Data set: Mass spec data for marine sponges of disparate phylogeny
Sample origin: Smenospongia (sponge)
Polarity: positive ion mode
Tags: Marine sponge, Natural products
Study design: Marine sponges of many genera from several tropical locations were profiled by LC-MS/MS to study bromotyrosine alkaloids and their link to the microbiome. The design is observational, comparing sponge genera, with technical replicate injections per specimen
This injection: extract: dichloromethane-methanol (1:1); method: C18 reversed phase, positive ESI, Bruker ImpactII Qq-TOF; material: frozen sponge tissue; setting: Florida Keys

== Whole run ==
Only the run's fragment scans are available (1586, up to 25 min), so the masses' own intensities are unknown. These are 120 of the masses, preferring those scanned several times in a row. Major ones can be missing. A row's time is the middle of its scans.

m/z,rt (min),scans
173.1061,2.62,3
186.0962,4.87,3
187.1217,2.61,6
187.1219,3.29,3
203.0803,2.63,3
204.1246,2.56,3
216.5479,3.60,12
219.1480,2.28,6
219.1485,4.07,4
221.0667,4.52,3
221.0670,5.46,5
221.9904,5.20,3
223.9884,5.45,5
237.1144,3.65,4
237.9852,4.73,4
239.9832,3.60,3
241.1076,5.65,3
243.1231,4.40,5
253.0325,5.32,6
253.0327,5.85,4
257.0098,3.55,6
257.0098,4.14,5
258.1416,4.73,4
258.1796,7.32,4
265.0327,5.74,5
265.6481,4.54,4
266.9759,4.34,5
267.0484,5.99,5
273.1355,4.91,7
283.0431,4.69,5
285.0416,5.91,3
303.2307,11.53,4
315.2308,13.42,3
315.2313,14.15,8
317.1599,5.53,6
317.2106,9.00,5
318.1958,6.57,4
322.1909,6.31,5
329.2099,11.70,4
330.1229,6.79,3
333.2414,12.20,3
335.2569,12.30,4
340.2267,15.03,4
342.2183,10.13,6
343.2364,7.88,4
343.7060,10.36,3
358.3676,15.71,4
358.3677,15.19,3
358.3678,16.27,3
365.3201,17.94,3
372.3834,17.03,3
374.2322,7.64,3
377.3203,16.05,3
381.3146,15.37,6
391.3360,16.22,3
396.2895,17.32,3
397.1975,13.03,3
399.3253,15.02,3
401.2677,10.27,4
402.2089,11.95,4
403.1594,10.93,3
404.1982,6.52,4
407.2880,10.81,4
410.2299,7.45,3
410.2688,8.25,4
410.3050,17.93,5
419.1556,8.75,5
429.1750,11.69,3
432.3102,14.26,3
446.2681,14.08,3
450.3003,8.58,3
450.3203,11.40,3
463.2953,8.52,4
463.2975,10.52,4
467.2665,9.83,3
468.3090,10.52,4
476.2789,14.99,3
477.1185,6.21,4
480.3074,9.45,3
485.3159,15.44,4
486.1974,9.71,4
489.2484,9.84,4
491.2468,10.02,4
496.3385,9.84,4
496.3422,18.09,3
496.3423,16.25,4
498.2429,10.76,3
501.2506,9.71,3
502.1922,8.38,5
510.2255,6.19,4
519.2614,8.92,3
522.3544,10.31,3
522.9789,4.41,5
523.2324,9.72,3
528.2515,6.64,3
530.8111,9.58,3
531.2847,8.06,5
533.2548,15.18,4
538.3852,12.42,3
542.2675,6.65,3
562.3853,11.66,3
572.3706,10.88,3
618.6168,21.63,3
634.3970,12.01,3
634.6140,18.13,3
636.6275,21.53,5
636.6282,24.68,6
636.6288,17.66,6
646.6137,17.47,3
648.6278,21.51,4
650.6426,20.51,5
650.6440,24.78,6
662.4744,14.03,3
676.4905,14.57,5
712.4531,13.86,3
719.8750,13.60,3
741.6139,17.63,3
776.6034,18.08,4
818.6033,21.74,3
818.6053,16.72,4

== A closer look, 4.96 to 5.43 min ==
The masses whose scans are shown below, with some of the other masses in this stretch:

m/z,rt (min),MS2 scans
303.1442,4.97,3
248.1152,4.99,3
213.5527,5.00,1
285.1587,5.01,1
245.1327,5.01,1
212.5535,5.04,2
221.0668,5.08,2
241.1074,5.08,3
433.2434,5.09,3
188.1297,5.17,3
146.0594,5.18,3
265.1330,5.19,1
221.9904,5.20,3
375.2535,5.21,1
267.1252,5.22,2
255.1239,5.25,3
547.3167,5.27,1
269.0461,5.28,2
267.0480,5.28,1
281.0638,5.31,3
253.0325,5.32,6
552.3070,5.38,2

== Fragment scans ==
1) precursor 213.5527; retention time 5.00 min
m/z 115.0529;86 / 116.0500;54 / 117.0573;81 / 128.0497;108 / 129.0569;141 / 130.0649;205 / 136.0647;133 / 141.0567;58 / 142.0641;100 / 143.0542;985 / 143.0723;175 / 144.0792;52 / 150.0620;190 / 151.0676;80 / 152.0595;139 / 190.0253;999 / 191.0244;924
No confident match or formula.

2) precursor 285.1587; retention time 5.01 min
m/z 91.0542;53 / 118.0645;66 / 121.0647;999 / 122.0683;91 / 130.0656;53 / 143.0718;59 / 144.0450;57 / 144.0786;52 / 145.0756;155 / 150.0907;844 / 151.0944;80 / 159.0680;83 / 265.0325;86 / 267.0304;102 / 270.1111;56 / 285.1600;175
C17H21N2O2+; most likely C17H20N2O2 as [M+H]+. No structure assigned. (p = 0.88).
Peak assignments: 91.0542: C7H7+ | 118.0645: C8H8N+ | 121.0647: C8H9O+ | 130.0656: C9H8N+ | 145.0756: C9H9N2+ | 150.0907: C9H12NO+ | 285.1600: C17H21N2O2+ (precursor)

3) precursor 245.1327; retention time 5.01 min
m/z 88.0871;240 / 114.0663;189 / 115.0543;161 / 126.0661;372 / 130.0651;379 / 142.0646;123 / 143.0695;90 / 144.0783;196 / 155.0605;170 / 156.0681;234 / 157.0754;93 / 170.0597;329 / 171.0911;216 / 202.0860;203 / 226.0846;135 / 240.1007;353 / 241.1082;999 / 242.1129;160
Small ions: 115.0543 C9H7+, 88.0871 C3H10N3+.

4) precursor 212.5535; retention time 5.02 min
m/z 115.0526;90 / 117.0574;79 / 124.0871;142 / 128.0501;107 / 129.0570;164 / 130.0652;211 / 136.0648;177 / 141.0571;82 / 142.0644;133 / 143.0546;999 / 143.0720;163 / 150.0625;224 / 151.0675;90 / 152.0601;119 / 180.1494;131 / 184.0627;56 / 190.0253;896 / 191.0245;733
Not annotated.

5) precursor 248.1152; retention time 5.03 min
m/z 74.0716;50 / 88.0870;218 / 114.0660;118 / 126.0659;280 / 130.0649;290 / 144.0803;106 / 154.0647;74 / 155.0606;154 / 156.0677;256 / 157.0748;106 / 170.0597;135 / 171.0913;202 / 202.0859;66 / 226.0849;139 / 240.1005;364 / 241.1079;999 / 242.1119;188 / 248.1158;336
Small ions: 171.0913 C11H11N2+, 157.0748 C10H9N2+, 144.0803 C10H10N+, 130.0649 C9H8N+, 88.0870 C3H10N3+, 74.0716 C2H8N3+.

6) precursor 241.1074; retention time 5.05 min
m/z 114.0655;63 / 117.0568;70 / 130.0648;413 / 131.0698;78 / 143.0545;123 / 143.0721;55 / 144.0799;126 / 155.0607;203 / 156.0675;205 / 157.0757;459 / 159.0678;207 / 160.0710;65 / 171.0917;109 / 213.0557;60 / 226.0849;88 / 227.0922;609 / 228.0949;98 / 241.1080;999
C13H13N4O+; most likely C13H12N4O as [M+H]+. No structure assigned. (p = 0.81).
Peak assignments: 114.0655: C4H8N3O+ | 117.0568: C8H7N+• | 130.0648: C9H8N+ | 144.0799: C10H10N+ | 155.0607: C10H7N2+ | 156.0675: C10H8N2+• | 157.0757: C10H9N2+ | 159.0678: C10H9NO+• | 171.0917: C11H11N2+ | 226.0849: C12H10N4O+• | 227.0922: C12H11N4O+ | 241.1080: C13H13N4O+ (precursor)
Chance of each structure for C13H12N4O [M+H]+: CN1C(=N)NC(=O)C1=Cc1c[nH]c2ccccc12 (30%) | CN1C(=N)NC(=Cc2c[nH]c3ccccc23)C1=O (15%) | something else (55%)

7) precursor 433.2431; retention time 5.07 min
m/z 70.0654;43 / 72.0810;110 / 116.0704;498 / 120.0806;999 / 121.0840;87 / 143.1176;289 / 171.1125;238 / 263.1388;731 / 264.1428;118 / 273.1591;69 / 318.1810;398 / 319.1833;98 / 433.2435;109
C22H33N4O5+; most likely C22H32N4O5 as [M+H]+. No structure assigned. (p = 0.97).
Peak assignments: 70.0654: C4H8N+ | 72.0810: C4H10N+ | 116.0704: C5H10NO2+ | 120.0806: C8H10N+ | 143.1176: C7H15N2O+ | 171.1125: C8H15N2O2+ | 263.1388: C14H19N2O3+ | 273.1591: C16H21N2O2+ | 318.1810: C17H24N3O3+ | 433.2435: C22H33N4O5+ (precursor)
Chance of each structure for C22H32N4O5 [M+H]+: CC(C)CC(NC(=O)CN)C(=O)NC(Cc1ccccc1)C(=O)N1CCCC1C(=O)O (in silico) (9%) | CCC(C)C(NC(=O)CN)C(=O)NC(Cc1ccccc1)C(=O)N1CCCC1C(=O)O (in silico) (5%) | something else (86%)

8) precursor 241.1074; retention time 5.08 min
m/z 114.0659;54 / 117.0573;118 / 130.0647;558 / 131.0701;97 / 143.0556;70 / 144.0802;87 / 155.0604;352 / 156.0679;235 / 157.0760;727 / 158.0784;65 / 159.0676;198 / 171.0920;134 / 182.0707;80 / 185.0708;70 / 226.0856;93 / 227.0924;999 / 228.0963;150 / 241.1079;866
C13H13N4O+; most likely C13H12N4O as [M+H]+. No structure assigned. (p = 0.81).
Peak assignments: 114.0659: C4H8N3O+ | 117.0573: C8H7N+• | 130.0647: C9H8N+ | 144.0802: C10H10N+ | 155.0604: C10H7N2+ | 156.0679: C10H8N2+• | 157.0760: C10H9N2+ | 159.0676: C10H9NO+• | 171.0920: C11H11N2+ | 182.0707: C11H8N3+ | 185.0708: C11H9N2O+ | 227.0924: C12H11N4O+ | 241.1079: C13H13N4O+ (precursor)
Chance of each structure for C13H12N4O [M+H]+: CN1C(=N)NC(=O)C1=Cc1c[nH]c2ccccc12 (30%) | CN1C(=N)NC(=Cc2c[nH]c3ccccc23)C1=O (15%) | something else (55%)

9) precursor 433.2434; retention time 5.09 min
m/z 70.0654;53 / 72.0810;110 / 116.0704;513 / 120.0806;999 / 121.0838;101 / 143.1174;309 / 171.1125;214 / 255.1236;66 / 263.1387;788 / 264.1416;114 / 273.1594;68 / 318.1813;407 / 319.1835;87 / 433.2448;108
C22H33N4O5+; most likely C22H32N4O5 as [M+H]+. No structure assigned. (p = 0.97).
Peak assignments: 70.0654: C4H8N+ | 72.0810: C4H10N+ | 116.0704: C5H10NO2+ | 120.0806: C8H10N+ | 143.1174: C7H15N2O+ | 171.1125: C8H15N2O2+ | 255.1236: C14H15N4O+ | 263.1387: C14H19N2O3+ | 273.1594: C16H21N2O2+ | 318.1813: C17H24N3O3+ | 433.2448: C22H33N4O5+ (precursor)
Chance of each structure for C22H32N4O5 [M+H]+: CC(C)CC(NC(=O)CN)C(=O)NC(Cc1ccccc1)C(=O)N1CCCC1C(=O)O (in silico) (9%) | CCC(C)C(NC(=O)CN)C(=O)NC(Cc1ccccc1)C(=O)N1CCCC1C(=O)O (in silico) (5%) | something else (86%)

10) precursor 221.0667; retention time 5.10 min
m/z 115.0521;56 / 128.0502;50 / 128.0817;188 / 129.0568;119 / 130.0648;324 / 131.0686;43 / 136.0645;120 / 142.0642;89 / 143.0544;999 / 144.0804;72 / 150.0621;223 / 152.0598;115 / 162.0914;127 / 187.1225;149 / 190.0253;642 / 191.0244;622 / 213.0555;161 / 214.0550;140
Mass differences fit CH5N to 190.0253. Small ions: 144.0804 C10H10N+, 142.0642 C10H8N+, 130.0648 C9H8N+.

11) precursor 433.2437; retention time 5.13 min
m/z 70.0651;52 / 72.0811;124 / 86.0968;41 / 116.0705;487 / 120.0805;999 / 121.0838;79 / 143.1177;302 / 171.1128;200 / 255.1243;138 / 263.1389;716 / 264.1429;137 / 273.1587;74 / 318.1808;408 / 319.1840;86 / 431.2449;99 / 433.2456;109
C22H33N4O5+; most likely C22H32N4O5 as [M+H]+. No structure assigned. (p = 0.97).
Peak assignments: 70.0651: C4H8N+ | 72.0811: C4H10N+ | 86.0968: C5H12N+ | 116.0705: C5H10NO2+ | 120.0805: C8H10N+ | 143.1177: C7H15N2O+ | 171.1128: C8H15N2O2+ | 255.1243: C14H15N4O+ | 263.1389: C14H19N2O3+ | 273.1587: C16H21N2O2+ | 318.1808: C17H24N3O3+ | 433.2456: C22H33N4O5+ (precursor)
Chance of each structure for C22H32N4O5 [M+H]+: CC(N)C(=O)NC(C(=O)NC(Cc1ccccc1)C(=O)N1CCCC1C(=O)O)C(C)C (in silico) (14%) | something else (86%)

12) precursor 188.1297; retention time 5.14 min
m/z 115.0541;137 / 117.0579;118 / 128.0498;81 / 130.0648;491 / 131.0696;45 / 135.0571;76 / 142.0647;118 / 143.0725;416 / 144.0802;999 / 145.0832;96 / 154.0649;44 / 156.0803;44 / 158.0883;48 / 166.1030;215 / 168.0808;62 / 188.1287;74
Mass differences fit C2H7N to 143.0725. Small ions: 144.0802 C10H10N+, 130.0648 C9H8N+, 115.0541 C9H7+.

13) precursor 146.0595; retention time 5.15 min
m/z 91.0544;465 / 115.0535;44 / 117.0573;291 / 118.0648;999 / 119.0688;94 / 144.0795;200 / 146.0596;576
Ion formula C9H8NO+; adduct and structure open. (p = 1.00). Class: Indoles and derivatives.
Peak assignments: 91.0544: C7H7+ | 117.0573: C8H7N+• | 118.0648: C8H8N+ | 146.0596: C9H8NO+ (precursor)

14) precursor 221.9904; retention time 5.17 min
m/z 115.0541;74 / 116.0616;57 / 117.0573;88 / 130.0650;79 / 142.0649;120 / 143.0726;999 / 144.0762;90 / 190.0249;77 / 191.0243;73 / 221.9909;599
C10H9BrN+; most likely C10H8BrN as [M+H]+. No structure assigned. (p = 0.94).
Peak assignments: 115.0541: C9H7+ | 130.0650: C9H8N+ | 142.0649: C10H8N+ | 143.0726: C10H9N+• | 221.9909: C10H9BrN+ (precursor)

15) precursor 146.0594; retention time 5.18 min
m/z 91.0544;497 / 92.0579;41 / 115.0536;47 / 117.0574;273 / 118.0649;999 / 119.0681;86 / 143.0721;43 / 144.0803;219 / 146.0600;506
Ion formula C9H8NO+; adduct and structure open. (p = 1.00).
Peak assignments: 91.0544: C7H7+ | 117.0574: C8H7N+• | 118.0649: C8H8N+ | 146.0600: C9H8NO+ (precursor)

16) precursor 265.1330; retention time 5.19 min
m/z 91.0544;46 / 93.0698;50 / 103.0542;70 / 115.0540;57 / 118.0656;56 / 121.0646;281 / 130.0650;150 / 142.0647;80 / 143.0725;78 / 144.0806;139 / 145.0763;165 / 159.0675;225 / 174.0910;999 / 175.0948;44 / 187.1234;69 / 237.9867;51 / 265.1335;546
C17H17N2O+; most likely C17H16N2O as [M+H]+. No structure assigned. (p = 0.87).
Peak assignments: 91.0544: C7H7+ | 93.0698: C7H9+ | 103.0542: C8H7+ | 115.0540: C9H7+ | 118.0656: C8H8N+ | 121.0646: C8H9O+ | 130.0650: C9H8N+ | 142.0647: C10H8N+ | 144.0806: C10H10N+ | 145.0763: C9H9N2+ | 159.0675: C10H9NO+• | 174.0910: C11H12NO+ | 265.1335: C17H17N2O+ (precursor)

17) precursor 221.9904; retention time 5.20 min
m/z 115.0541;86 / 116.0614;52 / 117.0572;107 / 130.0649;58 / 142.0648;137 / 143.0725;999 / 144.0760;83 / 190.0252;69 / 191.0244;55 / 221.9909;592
C10H9BrN+; most likely C10H8BrN as [M+H]+. No structure assigned. (p = 0.94).
Peak assignments: 115.0541: C9H7+ | 117.0572: C8H7N+• | 130.0649: C9H8N+ | 142.0648: C10H8N+ | 143.0725: C10H9N+• | 221.9909: C10H9BrN+ (precursor)

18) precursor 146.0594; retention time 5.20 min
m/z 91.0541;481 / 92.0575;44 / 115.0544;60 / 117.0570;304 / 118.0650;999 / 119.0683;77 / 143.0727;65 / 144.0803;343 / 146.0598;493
Ion formula C9H8NO+; adduct and structure open. (p = 1.00). Class: Indoles and derivatives.
Peak assignments: 91.0541: C7H7+ | 117.0570: C8H7N+• | 118.0650: C8H8N+ | 146.0598: C9H8NO+ (precursor)

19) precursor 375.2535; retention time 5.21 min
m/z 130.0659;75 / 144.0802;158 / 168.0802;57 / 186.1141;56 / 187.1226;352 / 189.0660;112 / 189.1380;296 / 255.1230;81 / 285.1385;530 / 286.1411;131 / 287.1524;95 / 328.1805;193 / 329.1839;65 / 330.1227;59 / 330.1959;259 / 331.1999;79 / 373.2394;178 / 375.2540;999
Tentative composition C24H31N4+.

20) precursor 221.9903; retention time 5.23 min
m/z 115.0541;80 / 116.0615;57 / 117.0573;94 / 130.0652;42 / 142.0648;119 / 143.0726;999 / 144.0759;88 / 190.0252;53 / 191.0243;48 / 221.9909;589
C10H9BrN+; most likely C10H8BrN as [M+H]+. No structure assigned. (p = 0.95).
Peak assignments: 115.0541: C9H7+ | 130.0652: C9H8N+ | 142.0648: C10H8N+ | 143.0726: C10H9N+• | 221.9909: C10H9BrN+ (precursor)

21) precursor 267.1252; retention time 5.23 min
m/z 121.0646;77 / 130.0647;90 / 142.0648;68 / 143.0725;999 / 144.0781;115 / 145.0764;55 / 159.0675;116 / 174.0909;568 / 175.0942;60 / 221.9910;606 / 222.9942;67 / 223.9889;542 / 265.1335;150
Small ions: 142.0648 C10H8N+, 130.0647 C9H8N+, 121.0646 C8H9O+.

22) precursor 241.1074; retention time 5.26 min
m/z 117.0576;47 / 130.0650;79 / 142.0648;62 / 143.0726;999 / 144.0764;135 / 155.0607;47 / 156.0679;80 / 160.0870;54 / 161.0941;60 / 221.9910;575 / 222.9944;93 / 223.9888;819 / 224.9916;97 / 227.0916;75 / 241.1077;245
Tentative composition C13H13N4O+. A better scan would help confirm this.

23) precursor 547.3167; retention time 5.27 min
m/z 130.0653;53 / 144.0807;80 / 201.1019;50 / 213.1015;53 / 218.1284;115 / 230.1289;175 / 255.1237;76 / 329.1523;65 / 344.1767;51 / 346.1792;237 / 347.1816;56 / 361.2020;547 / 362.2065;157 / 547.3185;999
Small ions: 144.0807 C10H10N+, 130.0653 C9H8N+.

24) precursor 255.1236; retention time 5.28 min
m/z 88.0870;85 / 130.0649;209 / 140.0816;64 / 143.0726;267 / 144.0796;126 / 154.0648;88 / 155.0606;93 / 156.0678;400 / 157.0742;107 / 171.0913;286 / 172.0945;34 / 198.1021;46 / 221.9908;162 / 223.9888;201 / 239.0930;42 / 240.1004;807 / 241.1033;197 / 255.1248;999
C14H15N4O+; most likely C14H14N4O as [M+H]+. No structure assigned. (p = 0.93).
Peak assignments: 130.0649: C9H8N+ | 140.0816: C6H10N3O+ | 143.0726: C10H9N+• | 144.0796: C10H10N+ | 154.0648: C11H8N+ | 155.0606: C10H7N2+ | 156.0678: C10H8N2+• | 171.0913: C11H11N2+ | 198.1021: C12H12N3+ | 239.0930: C13H11N4O+ | 240.1004: C13H12N4O+• | 255.1248: C14H15N4O+ (precursor)
Chance of each structure for C14H14N4O [M+H]+: [H]N=C1N(C)C(=O)C(=Cc2c[nH]c3ccccc23)N1C (30%) | CN=C1N=C(O)C(=Cc2c[nH]c3ccccc23)N1C (20%) | CNc1nc(C=C2C=Nc3ccccc32)c(O)n1C (11%) | something else (39%)

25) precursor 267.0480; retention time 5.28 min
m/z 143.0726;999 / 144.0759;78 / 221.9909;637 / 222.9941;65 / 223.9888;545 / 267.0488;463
[M+H]+ of C12H15BrN2; a weak lead is 5-Bromo-DMT, CN(C)CCc1c[nH]c2ccc(Br)cc12 or something close to it. (p = 0.51). Class: Indoles and derivatives.
Peak assignments: 143.0726: C10H9N+• | 221.9909: C10H9BrN+ | 267.0488: C12H16BrN2+ (precursor)
Chance of each structure for C12H15BrN2 [M+H]+: 5-Bromo-DMT, CN(C)CCc1c[nH]c2ccc(Br)cc12 (24%) | 2-(6-bromo-1H-indol-3-yl)-N,N-dimethylethanamine, CN(C)CCc1c[nH]c2cc(Br)ccc12 (7%) | 2-(4-bromo-1H-indol-3-yl)-N,N-dimethylethanamine, CN(C)CCc1c[nH]c2cccc(Br)c12 (3%) | something else (66%)

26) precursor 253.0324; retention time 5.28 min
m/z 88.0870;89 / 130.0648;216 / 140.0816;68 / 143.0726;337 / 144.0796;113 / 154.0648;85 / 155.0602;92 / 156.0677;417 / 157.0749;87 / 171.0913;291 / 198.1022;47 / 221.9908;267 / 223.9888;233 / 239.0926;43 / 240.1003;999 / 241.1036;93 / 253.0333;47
C11H14BrN2+; most likely C11H13BrN2 as [M+H]+. No structure assigned. Much of the strong signal is not assigned to this ion.

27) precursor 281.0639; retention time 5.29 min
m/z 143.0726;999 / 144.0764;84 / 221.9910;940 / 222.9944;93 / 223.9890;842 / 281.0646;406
Ion formula C13H18BrN2+; adduct and structure open. (p = 1.00).
Peak assignments: 143.0726: C10H9N+• | 221.9910: C10H9BrN+ | 281.0646: C13H18BrN2+ (precursor)
Chance of each structure for C13H18BrN2 [M]+: 2-(5-bromo-1H-indol-3-yl)ethyl-trimethylazanium, C[N+](C)(C)CCc1c[nH]c2ccc(Br)cc12 (17%) | C[N+](C)(C)CCc1c[nH]c2cc(Br)ccc12 (in silico) (4%) | something else (79%)

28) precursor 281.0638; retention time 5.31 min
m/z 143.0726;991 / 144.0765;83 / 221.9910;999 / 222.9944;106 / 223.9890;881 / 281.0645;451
Ion formula C13H18BrN2+; adduct and structure open. (p = 1.00).
Peak assignments: 143.0726: C10H9N+• | 221.9910: C10H9BrN+ | 281.0645: C13H18BrN2+ (precursor)
Chance of each structure for C13H18BrN2 [M]+: 2-(5-bromo-1H-indol-3-yl)ethyl-trimethylazanium, C[N+](C)(C)CCc1c[nH]c2ccc(Br)cc12 (17%) | C[N+](C)(C)CCc1c[nH]c2cc(Br)ccc12 (in silico) (4%) | something else (79%)

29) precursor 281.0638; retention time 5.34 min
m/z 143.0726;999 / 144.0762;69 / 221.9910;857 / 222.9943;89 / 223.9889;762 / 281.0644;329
Ion formula C13H18BrN2+; adduct and structure open. (p = 1.00).
Peak assignments: 143.0726: C10H9N+• | 221.9910: C10H9BrN+ | 281.0644: C13H18BrN2+ (precursor)
Chance of each structure for C13H18BrN2 [M]+: 2-(5-bromo-1H-indol-3-yl)ethyl-trimethylazanium, C[N+](C)(C)CCc1c[nH]c2ccc(Br)cc12 (17%) | C[N+](C)(C)CCc1c[nH]c2cc(Br)ccc12 (in silico) (4%) | something else (79%)

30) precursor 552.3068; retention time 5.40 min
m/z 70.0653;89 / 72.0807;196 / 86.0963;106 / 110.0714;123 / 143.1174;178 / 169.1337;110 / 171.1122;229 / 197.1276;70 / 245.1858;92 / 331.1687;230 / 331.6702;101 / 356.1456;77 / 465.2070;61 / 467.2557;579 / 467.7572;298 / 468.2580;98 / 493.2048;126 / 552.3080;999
Small ions: 169.1337 C9H17N2O+, 86.0963 C5H12N+, 72.0807 C4H10N+, 70.0653 C4H8N+.

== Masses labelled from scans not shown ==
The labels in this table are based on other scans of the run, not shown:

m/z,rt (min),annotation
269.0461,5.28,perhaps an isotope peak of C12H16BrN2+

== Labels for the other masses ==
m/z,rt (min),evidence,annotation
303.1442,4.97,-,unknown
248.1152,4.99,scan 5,unknown
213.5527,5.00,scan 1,unknown
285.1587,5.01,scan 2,probably C17H20N2O2 [M+H]+
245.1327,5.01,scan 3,unknown
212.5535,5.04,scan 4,unknown
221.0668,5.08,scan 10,unknown
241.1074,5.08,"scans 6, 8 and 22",probably C13H12N4O [M+H]+
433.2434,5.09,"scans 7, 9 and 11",probably C22H32N4O5 [M+H]+
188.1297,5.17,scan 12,unknown
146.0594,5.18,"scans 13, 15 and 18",C9H8NO+
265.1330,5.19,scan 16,probably C17H16N2O [M+H]+
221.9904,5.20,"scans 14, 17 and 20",probably C10H8BrN [M+H]+
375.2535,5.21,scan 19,tentatively C24H31N4+
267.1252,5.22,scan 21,unknown
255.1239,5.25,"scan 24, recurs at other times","probably C14H14N4O [M+H]+ (perhaps background, or a peak's tail)"
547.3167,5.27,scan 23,unknown
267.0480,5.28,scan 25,"tentatively 5-Bromo-DMT or an isomer, C12H15BrN2 [M+H]+"
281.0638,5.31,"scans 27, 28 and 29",C13H18BrN2+
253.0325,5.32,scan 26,probably C11H13BrN2 [M+H]+ (the spectrum may be mixed)
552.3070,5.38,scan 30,unknown